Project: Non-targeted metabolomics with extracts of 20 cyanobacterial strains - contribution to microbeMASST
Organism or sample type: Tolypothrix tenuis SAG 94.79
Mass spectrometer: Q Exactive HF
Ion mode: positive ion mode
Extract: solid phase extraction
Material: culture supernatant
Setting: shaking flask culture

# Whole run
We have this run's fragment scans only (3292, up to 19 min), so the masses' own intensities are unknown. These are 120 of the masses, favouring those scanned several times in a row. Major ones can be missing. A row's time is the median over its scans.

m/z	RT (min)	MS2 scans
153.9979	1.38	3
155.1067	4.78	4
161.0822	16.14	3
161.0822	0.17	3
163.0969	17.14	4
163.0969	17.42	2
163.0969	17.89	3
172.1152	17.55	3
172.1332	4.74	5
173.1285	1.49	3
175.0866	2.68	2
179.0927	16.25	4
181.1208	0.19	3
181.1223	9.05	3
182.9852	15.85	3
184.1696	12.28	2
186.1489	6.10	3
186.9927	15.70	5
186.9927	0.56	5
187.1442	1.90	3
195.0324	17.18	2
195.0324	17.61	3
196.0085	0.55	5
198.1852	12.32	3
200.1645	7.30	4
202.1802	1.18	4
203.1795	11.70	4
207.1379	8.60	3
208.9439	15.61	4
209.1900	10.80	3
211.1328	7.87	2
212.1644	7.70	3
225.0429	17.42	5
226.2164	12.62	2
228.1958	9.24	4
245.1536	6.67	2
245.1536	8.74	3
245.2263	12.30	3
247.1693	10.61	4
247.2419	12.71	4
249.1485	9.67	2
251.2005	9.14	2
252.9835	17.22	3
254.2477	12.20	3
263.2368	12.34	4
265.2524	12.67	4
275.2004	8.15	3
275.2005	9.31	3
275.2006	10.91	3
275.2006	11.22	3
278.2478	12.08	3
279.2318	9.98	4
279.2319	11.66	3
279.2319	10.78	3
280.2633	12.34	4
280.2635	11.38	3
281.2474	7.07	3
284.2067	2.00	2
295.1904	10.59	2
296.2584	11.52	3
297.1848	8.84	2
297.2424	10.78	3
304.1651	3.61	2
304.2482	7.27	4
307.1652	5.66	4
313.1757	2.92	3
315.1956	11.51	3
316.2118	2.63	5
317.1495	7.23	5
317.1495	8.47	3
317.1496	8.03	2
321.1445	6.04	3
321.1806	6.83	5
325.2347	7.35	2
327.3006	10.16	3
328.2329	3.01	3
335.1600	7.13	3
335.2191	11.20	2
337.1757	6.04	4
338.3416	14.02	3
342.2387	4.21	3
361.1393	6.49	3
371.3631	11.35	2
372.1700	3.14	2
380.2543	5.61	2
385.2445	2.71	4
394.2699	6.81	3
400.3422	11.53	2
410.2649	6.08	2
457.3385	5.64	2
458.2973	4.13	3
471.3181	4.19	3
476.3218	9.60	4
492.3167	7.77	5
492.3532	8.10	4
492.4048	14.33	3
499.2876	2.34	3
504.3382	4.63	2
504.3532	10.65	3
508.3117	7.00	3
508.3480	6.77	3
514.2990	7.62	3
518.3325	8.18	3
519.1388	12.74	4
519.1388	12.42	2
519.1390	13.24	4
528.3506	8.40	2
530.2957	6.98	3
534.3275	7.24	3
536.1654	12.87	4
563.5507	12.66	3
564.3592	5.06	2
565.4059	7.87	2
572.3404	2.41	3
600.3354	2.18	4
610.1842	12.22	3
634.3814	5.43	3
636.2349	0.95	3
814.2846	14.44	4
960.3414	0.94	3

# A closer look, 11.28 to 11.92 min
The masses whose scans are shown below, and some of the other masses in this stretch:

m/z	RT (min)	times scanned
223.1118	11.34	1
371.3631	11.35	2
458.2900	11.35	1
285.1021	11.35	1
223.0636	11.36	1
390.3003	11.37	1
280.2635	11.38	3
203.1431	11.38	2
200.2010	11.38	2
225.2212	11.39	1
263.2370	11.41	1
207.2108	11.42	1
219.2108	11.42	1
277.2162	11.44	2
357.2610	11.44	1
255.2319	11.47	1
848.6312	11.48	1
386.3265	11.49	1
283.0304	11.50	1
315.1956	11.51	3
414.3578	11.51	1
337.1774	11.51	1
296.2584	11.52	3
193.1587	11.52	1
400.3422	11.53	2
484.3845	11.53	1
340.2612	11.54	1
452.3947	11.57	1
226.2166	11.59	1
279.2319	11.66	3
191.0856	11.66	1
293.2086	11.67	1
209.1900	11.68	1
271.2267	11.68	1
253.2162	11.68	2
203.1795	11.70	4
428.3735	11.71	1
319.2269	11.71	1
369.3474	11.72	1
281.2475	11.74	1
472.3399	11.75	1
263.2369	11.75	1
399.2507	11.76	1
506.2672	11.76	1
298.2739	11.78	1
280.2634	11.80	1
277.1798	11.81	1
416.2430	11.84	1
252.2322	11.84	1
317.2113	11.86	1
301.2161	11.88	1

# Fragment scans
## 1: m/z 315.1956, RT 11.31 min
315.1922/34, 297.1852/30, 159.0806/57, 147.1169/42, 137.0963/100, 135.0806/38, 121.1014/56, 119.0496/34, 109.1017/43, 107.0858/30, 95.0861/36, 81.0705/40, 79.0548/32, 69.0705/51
4-Oxoretinoic acid, C20H26O3, [M+H]+, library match (level 2). SMILES CC(C=CC1=C(C)C(=O)CCC1(C)C)=CC=CC(C)=CC(=O)O.
Fragment ions: 297.1852: C20H25O2+; 159.0806: C11H11O+; 147.1169: C11H15+; 137.0963: C9H13O+ from *C1=C(C)C(=O)CCC1(C)C; 135.0806: C9H11O+; 121.1014: C9H13+; 119.0496: C8H7O+; 109.1017: C8H13+; 95.0861: C7H11+; 81.0705: C6H9+; 79.0548: C6H7+; 69.0705: C5H9+

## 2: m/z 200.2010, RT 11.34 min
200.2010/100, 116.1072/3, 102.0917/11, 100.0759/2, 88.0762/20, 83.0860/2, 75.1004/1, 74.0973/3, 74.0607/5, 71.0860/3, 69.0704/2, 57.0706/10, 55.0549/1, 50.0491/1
[M+H]+ of C12H25NO; probably Dodecanamide, CCCCCCCCCCCC(N)=O or a near isomer.
Fragment ions: 200.2010: C12H26NO+ (precursor); 116.1072: C6H14NO+; 102.0917: C5H12NO+; 100.0759: C5H10NO+; 88.0762: C4H10NO+; 83.0860: C6H11+; 74.0973: C4H12N+; 74.0607: C3H8NO+; 71.0860: C5H11+; 69.0704: C5H9+; 57.0706: C4H9+; 55.0549: C4H7+

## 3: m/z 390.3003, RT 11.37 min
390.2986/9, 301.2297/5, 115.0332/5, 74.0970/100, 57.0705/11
Composition C24H40NO3+; not identified further.
Fragment ions: 390.2986: C24H40NO3+ (precursor); 74.0970: C4H12N+; 57.0705: C4H9+

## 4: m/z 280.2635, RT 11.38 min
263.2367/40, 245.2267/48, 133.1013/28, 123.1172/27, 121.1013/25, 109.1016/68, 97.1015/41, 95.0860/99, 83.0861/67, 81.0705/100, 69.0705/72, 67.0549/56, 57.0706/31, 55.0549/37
A weak lead: FA 18:2 amide, C18H33NO, [M+H]+.
Fragment ions: 263.2367: C18H31O+; 245.2267: C18H29+; 133.1013: C10H13+; 123.1172: C9H15+; 121.1013: C9H13+; 109.1016: C8H13+; 97.1015: C7H13+; 95.0860: C7H11+; 83.0861: C6H11+; 81.0705: C6H9+; 69.0705: C5H9+; 67.0549: C5H7+; 57.0706: C4H9+; 55.0549: C4H7+

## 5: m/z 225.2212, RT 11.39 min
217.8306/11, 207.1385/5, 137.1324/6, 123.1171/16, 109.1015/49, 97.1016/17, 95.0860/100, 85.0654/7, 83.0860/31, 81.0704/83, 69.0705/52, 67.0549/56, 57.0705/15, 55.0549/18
Composition C15H29O+; not identified further.
Fragment ions: 137.1324: C10H17+; 123.1171: C9H15+; 109.1015: C8H13+; 97.1016: C7H13+; 95.0860: C7H11+; 85.0654: C5H9O+; 83.0860: C6H11+; 81.0704: C6H9+; 69.0705: C5H9+; 67.0549: C5H7+; 57.0705: C4H9+; 55.0549: C4H7+
Structure candidates, most likely first: 11% Cyclopentadecanone, O=C1CCCCCCCCCCCCCC1 as [M+H]+; 8% 15-hydroxypentadecan-2-one, CC(=O)CCCCCCCCCCCCCO as [M+H-H2O]+; 5% 13-hydroxypentadecan-2-one, CCC(O)CCCCCCCCCCC(C)=O as [M+H-H2O]+; 76% not listed

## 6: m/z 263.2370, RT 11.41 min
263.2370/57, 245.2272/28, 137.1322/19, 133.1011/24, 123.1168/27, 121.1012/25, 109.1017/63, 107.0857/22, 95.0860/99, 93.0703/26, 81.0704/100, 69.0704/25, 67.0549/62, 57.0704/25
Comes out with scan 4, and together they fit one molecule, C18H33NO, as [M+H]+ there and [M+H-NH3]+ here. The ion is then C18H31O+.
Fragment ions: 263.2370: C18H31O+ (precursor); 245.2272: C18H29+; 137.1322: C10H17+; 133.1011: C10H13+; 123.1168: C9H15+; 121.1012: C9H13+; 109.1017: C8H13+; 107.0857: C8H11+; 95.0860: C7H11+; 93.0703: C7H9+; 81.0704: C6H9+; 69.0704: C5H9+; 67.0549: C5H7+; 57.0704: C4H9+

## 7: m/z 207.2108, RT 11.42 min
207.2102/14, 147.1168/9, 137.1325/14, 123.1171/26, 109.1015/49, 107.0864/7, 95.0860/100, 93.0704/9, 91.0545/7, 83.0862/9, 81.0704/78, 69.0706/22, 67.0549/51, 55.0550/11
Composition C15H27+; not identified further.
Fragment ions: 207.2102: C15H27+ (precursor); 137.1325: C10H17+; 123.1171: C9H15+; 109.1015: C8H13+; 107.0864: C8H11+; 95.0860: C7H11+; 93.0704: C7H9+; 83.0862: C6H11+; 81.0704: C6H9+; 69.0706: C5H9+; 67.0549: C5H7+; 55.0550: C4H7+

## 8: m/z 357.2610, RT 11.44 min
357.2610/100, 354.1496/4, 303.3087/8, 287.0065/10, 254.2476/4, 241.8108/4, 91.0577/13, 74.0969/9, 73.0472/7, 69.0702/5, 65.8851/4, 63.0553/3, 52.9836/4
By mass alone: 74.0969 C4H12N+, 69.0702 C5H9+.

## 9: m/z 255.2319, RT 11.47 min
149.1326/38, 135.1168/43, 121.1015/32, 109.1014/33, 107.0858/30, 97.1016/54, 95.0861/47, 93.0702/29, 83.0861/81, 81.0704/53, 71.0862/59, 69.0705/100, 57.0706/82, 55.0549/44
Composition C16H31O2+; not identified further.
Fragment ions: 135.1168: C10H15+; 121.1015: C9H13+; 109.1014: C8H13+; 107.0858: C8H11+; 97.1016: C7H13+; 95.0861: C7H11+; 93.0702: C7H9+; 83.0861: C6H11+; 81.0704: C6H9+; 71.0862: C5H11+; 69.0705: C5H9+; 57.0706: C4H9+; 55.0549: C4H7+

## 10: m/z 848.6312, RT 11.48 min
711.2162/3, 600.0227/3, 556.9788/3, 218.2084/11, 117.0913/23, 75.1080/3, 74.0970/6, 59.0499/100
By mass alone: 117.0913 C6H13O2+, 74.0970 C4H12N+.

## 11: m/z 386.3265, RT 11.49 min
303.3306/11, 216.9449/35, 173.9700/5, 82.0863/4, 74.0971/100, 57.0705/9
Composition C22H44NO4+; not identified further. A better scan would help confirm this.
Fragment ions: 74.0971: C4H12N+; 57.0705: C4H9+

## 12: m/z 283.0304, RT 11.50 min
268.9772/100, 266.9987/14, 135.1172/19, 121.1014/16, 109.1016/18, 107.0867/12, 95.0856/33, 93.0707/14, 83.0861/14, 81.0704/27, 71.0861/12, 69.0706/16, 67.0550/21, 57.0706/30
By mass alone: 81.0704 C6H9+, 71.0861 C5H11+.

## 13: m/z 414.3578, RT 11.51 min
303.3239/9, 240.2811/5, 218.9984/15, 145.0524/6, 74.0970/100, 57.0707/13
Tentative composition C24H48NO4+.
Fragment ions: 74.0970: C4H12N+; 57.0707: C4H9+

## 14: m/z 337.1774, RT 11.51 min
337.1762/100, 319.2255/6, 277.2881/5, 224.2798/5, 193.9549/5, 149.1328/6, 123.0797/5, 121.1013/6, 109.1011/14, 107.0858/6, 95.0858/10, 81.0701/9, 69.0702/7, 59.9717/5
This mass peaks at the same time as that of scan 1, and together they fit one molecule, C20H26O3, as [M+H]+ there and [M+Na]+ here. Without that clue: [M+Na]+ of C20H26O3; a weak lead is CC(C)c1ccc2c(c1)C(=O)CC1C(C)(C(=O)O)CCCC21C or something close to it. Class: Prenol lipids. This ion alone may not settle the call.
Fragment ions: 337.1762: C20H26NaO3+ (precursor); 149.1328: C11H17+; 121.1013: C9H13+; 109.1011: C8H13+; 107.0858: C8H11+; 95.0858: C7H11+; 81.0701: C6H9+; 69.0702: C5H9+

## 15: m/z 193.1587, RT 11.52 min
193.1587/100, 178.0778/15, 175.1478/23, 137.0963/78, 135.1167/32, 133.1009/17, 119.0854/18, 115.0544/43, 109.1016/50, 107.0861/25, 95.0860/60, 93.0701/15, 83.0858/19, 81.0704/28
Ion C13H21O+, likely [M+H]+ of C13H20O; structure open.
Fragment ions: 193.1587: C13H21O+ (precursor); 175.1478: C13H19+; 137.0963: C9H13O+; 135.1167: C10H15+; 133.1009: C10H13+; 119.0854: C9H11+; 109.1016: C8H13+; 107.0861: C8H11+; 95.0860: C7H11+; 93.0701: C7H9+; 83.0858: C6H11+; 81.0704: C6H9+
Structure candidates for C13H20O [M+H]+, most likely first: 29% beta-ionone, CC(=O)C=CC1=C(C)CCCC1(C)C; 4% 2-methyl-3-(2,6,6-trimethylcyclohex-2-en-1-yl)prop-2-enal, CC(C=O)=CC1C(C)=CCCC1(C)C; 4% 3a,6-dimethyl-6a-propan-2-yl-3,4-dihydro-1H-pentalen-2-one, CC1=CCC2(C)CC(=O)CC12C(C)C; 3% CC(C)=C1CCC2(C)CC(=O)CC12C; 60% not listed

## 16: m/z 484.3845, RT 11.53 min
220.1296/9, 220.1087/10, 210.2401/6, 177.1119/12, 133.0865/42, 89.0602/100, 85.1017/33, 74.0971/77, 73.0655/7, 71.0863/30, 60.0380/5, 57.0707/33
Composition C24H54NO8+; not identified further.
Fragment ions: 177.1119: C8H17O4+; 133.0865: C6H13O3+; 89.0602: C4H9O2+; 85.1017: C6H13+; 73.0655: C4H9O+; 71.0863: C5H11+; 57.0707: C4H9+

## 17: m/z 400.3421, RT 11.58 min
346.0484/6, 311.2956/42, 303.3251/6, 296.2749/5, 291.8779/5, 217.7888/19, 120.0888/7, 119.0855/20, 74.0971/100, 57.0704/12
Composition C23H46NO4+; not identified further.
Fragment ions: 311.2956: C20H39O2+; 119.0855: C9H11+; 74.0971: C4H12N+; 57.0704: C4H9+

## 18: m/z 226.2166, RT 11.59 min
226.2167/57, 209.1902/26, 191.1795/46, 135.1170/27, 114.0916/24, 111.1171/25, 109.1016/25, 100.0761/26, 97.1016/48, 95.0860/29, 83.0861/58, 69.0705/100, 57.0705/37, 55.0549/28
Composition C14H28NO+; not identified further.
Fragment ions: 226.2167: C14H28NO+ (precursor); 209.1902: C14H25O+; 191.1795: C14H23+; 114.0916: C6H12NO+; 111.1171: C8H15+; 109.1016: C8H13+; 100.0761: C5H10NO+; 97.1016: C7H13+; 95.0860: C7H11+; 83.0861: C6H11+; 69.0705: C5H9+; 57.0705: C4H9+; 55.0549: C4H7+

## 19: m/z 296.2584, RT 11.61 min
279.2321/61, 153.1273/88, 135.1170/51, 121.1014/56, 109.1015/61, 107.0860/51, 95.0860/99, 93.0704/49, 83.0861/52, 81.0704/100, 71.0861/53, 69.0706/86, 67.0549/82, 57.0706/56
Composition C18H34NO2+; not identified further.
Fragment ions: 279.2321: C18H31O2+; 153.1273: C10H17O+; 135.1170: C10H15+; 121.1014: C9H13+; 109.1015: C8H13+; 107.0860: C8H11+; 95.0860: C7H11+; 93.0704: C7H9+; 83.0861: C6H11+; 81.0704: C6H9+; 71.0861: C5H11+; 69.0706: C5H9+; 67.0549: C5H7+; 57.0706: C4H9+

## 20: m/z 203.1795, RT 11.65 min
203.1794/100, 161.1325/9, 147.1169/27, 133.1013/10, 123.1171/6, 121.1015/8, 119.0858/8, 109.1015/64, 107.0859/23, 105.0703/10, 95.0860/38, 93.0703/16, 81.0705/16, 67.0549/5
Composition C15H23+; not identified further.
Fragment ions: 203.1794: C15H23+ (precursor); 161.1325: C12H17+; 147.1169: C11H15+; 133.1013: C10H13+; 123.1171: C9H15+; 121.1015: C9H13+; 119.0858: C9H11+; 109.1015: C8H13+; 107.0859: C8H11+; 105.0703: C8H9+; 95.0860: C7H11+; 93.0703: C7H9+; 81.0705: C6H9+; 67.0549: C5H7+

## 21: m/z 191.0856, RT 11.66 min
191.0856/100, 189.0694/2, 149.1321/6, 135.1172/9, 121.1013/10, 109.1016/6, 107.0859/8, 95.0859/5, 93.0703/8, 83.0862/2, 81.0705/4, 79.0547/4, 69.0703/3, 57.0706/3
Tentative composition C15H11+. May be an in-source fragment.

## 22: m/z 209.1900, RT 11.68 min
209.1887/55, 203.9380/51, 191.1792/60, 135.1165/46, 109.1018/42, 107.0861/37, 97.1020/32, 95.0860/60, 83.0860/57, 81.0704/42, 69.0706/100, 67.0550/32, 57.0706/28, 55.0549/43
Ion C14H25O+, likely [M+H-H2O]+ of C14H26O2; structure open. Class: Fatty Acyls.
Fragment ions: 209.1887: C14H25O+ (precursor); 191.1792: C14H23+; 135.1165: C10H15+; 109.1018: C8H13+; 107.0861: C8H11+; 97.1020: C7H13+; 95.0860: C7H11+; 83.0860: C6H11+; 81.0704: C6H9+; 69.0706: C5H9+; 67.0550: C5H7+; 57.0706: C4H9+; 55.0549: C4H7+

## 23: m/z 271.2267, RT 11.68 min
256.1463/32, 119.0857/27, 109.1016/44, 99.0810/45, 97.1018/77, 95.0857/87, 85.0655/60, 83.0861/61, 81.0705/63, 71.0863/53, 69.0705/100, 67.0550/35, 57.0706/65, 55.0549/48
Composition C16H31O3+; not identified further.
Fragment ions: 119.0857: C9H11+; 109.1016: C8H13+; 99.0810: C6H11O+; 97.1018: C7H13+; 95.0857: C7H11+; 85.0655: C5H9O+; 83.0861: C6H11+; 81.0705: C6H9+; 71.0863: C5H11+; 69.0705: C5H9+; 67.0550: C5H7+; 57.0706: C4H9+; 55.0549: C4H7+

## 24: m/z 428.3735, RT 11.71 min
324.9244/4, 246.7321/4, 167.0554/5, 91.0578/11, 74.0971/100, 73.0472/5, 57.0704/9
Tentative composition C25H50NO4+.
Fragment ions: 74.0971: C4H12N+; 57.0704: C4H9+

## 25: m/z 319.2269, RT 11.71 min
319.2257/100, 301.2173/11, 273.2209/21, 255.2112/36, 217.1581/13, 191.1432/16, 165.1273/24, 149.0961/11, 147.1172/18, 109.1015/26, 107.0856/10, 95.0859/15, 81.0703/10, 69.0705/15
Ion C20H31O3+, likely [M+H]+ of C20H30O3; structure open.
Fragment ions: 319.2257: C20H31O3+ (precursor); 301.2173: C20H29O2+; 255.2112: C19H27+; 191.1432: C13H19O+; 165.1273: C11H17O+; 149.0961: C10H13O+; 147.1172: C11H15+; 109.1015: C8H13+; 107.0856: C8H11+; 95.0859: C7H11+; 81.0703: C6H9+; 69.0705: C5H9+

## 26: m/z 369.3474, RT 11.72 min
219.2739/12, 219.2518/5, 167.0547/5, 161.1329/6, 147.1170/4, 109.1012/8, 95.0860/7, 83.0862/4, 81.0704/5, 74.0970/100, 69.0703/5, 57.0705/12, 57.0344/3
Composition C22H45N2O2+; not identified further.
Fragment ions: 161.1329: C12H17+; 109.1012: C8H13+; 95.0860: C7H11+; 83.0862: C6H11+; 81.0704: C6H9+; 74.0970: C4H12N+; 69.0703: C5H9+; 57.0705: C4H9+

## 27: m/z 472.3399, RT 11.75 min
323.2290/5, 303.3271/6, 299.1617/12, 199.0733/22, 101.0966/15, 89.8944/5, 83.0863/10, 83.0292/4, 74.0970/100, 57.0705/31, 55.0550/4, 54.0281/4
By mass alone: 101.0966 C6H13O+, 74.0970 C4H12N+.

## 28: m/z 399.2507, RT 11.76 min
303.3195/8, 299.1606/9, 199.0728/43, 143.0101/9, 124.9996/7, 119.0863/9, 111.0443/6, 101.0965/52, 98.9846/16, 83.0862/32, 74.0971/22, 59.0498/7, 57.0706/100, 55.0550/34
Neutral formula C18H39O7P ([M+H]+); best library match Tri(butoxyethyl)phosphate, SMILES CCCCOCCOP(=O)(OCCOCCCC)OCCOCCCC. A positional isomer or stereoisomer could give the same spectrum.
Fragment ions: 199.0728: C6H16O5P+; 143.0101: C2H8O5P+; 124.9996: C2H6O4P+; 101.0965: C6H13O+; 98.9846: H4O4P+; 83.0862: C6H11+; 59.0498: C3H7O+; 57.0706: C4H9+; 55.0550: C4H7+

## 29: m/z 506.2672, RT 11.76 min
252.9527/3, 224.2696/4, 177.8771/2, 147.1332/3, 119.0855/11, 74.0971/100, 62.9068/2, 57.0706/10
By mass alone: 119.0855 C9H11+, 74.0971 C4H12N+. Ranked ion formulas (unconfirmed): C27H41NO6P+, score 0.36.

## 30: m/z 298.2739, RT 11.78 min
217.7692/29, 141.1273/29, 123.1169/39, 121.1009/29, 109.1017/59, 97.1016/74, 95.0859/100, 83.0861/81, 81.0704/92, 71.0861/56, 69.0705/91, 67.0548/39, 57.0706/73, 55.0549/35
Composition C18H36NO2+; not identified further.
Fragment ions: 141.1273: C9H17O+; 123.1169: C9H15+; 121.1009: C9H13+; 109.1017: C8H13+; 97.1016: C7H13+; 95.0859: C7H11+; 83.0861: C6H11+; 81.0704: C6H9+; 71.0861: C5H11+; 69.0705: C5H9+; 67.0548: C5H7+; 57.0706: C4H9+; 55.0549: C4H7+

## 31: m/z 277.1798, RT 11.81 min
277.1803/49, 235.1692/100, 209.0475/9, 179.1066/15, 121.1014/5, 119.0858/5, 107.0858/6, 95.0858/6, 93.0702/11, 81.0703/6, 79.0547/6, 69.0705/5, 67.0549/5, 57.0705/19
Composition C17H25O3+; not identified further.
Fragment ions: 277.1803: C17H25O3+ (precursor); 235.1692: C15H23O2+; 179.1066: C11H15O2+; 121.1014: C9H13+; 119.0858: C9H11+; 107.0858: C8H11+; 95.0858: C7H11+; 93.0702: C7H9+; 81.0703: C6H9+; 79.0547: C6H7+; 69.0705: C5H9+; 67.0549: C5H7+; 57.0705: C4H9+

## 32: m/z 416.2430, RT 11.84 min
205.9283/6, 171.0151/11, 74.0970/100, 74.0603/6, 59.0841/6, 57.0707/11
By mass alone: 74.0970 C4H12N+, 74.0603 C3H8NO+.

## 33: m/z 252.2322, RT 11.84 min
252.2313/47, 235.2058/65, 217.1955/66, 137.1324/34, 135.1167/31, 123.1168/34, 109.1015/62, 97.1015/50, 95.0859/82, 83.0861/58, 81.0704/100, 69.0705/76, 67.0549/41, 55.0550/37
A weak lead: FA 16:2 amide, C16H29NO, [M+H]+.
Fragment ions: 252.2313: C16H30NO+ (precursor); 235.2058: C16H27O+; 217.1955: C16H25+; 137.1324: C10H17+; 135.1167: C10H15+; 123.1168: C9H15+; 109.1015: C8H13+; 97.1015: C7H13+; 95.0859: C7H11+; 83.0861: C6H11+; 81.0704: C6H9+; 69.0705: C5H9+; 67.0549: C5H7+; 55.0550: C4H7+

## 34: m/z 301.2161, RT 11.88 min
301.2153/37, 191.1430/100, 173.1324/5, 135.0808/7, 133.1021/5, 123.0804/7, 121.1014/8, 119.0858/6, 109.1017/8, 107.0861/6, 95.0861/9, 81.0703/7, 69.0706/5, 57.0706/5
Composition C20H29O2+; not identified further.
Fragment ions: 301.2153: C20H29O2+ (precursor); 191.1430: C13H19O+; 173.1324: C13H17+; 135.0808: C9H11O+; 133.1021: C10H13+; 123.0804: C8H11O+; 121.1014: C9H13+; 119.0858: C9H11+; 109.1017: C8H13+; 107.0861: C8H11+; 95.0861: C7H11+; 81.0703: C6H9+; 69.0706: C5H9+; 57.0706: C4H9+

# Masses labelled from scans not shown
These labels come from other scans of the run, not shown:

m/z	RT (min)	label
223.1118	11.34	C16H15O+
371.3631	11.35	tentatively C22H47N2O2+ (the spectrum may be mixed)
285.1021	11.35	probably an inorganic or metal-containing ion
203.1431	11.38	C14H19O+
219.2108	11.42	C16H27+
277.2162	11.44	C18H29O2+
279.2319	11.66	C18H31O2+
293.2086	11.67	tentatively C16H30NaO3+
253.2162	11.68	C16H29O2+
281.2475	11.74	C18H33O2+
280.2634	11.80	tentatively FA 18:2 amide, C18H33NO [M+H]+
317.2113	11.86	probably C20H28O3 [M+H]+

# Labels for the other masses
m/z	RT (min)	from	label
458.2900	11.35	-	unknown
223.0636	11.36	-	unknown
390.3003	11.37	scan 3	C24H40NO3+
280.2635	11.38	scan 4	tentatively FA 18:2 amide, C18H33NO [M+H]+
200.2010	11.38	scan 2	likely Dodecanamide or an isomer, C12H25NO [M+H]+, usually a lab contaminant
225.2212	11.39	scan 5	C15H29O+
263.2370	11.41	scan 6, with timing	probably [M+H-NH3]+ of the molecule that gives 280.2635 (tentatively FA 18:2 amide)
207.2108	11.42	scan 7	C15H27+
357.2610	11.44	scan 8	unknown
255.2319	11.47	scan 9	C16H31O2+
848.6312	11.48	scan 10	unknown
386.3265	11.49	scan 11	probably C22H44NO4+
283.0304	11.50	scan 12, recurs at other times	unknown (perhaps background, or a peak's tail)
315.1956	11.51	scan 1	putatively 4-Oxoretinoic acid, C20H26O3 [M+H]+
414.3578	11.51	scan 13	tentatively C24H48NO4+
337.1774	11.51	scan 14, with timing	tentatively CC(C)c1ccc2c(c1)C(=O)CC1C(C)(C(=O)O)CCCC21C or an isomer, C20H26O3 [M+Na]+, though it may just be [M+Na]+ of the molecule that gives 315.1956 (putatively 4-Oxoretinoic acid)
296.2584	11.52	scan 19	C18H34NO2+
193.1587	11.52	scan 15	probably C13H20O [M+H]+
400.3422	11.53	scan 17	C23H46NO4+
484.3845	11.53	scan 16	C24H54NO8+
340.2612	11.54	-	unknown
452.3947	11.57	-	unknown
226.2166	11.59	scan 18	C14H28NO+
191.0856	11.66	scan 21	tentatively C15H11+
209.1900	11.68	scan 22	probably C14H26O2 [M+H-H2O]+
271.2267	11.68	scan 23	C16H31O3+
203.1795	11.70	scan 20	C15H23+
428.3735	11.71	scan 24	tentatively C25H50NO4+
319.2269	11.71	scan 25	probably C20H30O3 [M+H]+
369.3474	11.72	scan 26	C22H45N2O2+
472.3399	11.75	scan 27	unknown
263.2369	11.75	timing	probably [M+H-NH3]+ of the molecule that gives 280.2634 (tentatively FA 18:2 amide)
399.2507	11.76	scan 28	putatively Tri(butoxyethyl)phosphate, C18H39O7P [M+H]+, usually a lab contaminant
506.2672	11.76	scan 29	unknown
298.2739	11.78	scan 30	C18H36NO2+
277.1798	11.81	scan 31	C17H25O3+
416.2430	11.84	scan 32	unknown
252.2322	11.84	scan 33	tentatively FA 16:2 amide, C16H29NO [M+H]+
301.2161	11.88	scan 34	C20H29O2+

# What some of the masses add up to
- At 11.38 min, 2 masses probably come from one molecule, tentatively FA 18:2 amide (C18H33NO): 280.2635 [M+H]+ and 263.2370 [M+H-NH3]+.
- At 11.80 min, 2 masses probably come from one molecule, tentatively FA 18:2 amide (C18H33NO): 280.2634 [M+H]+ and 263.2369 [M+H-NH3]+.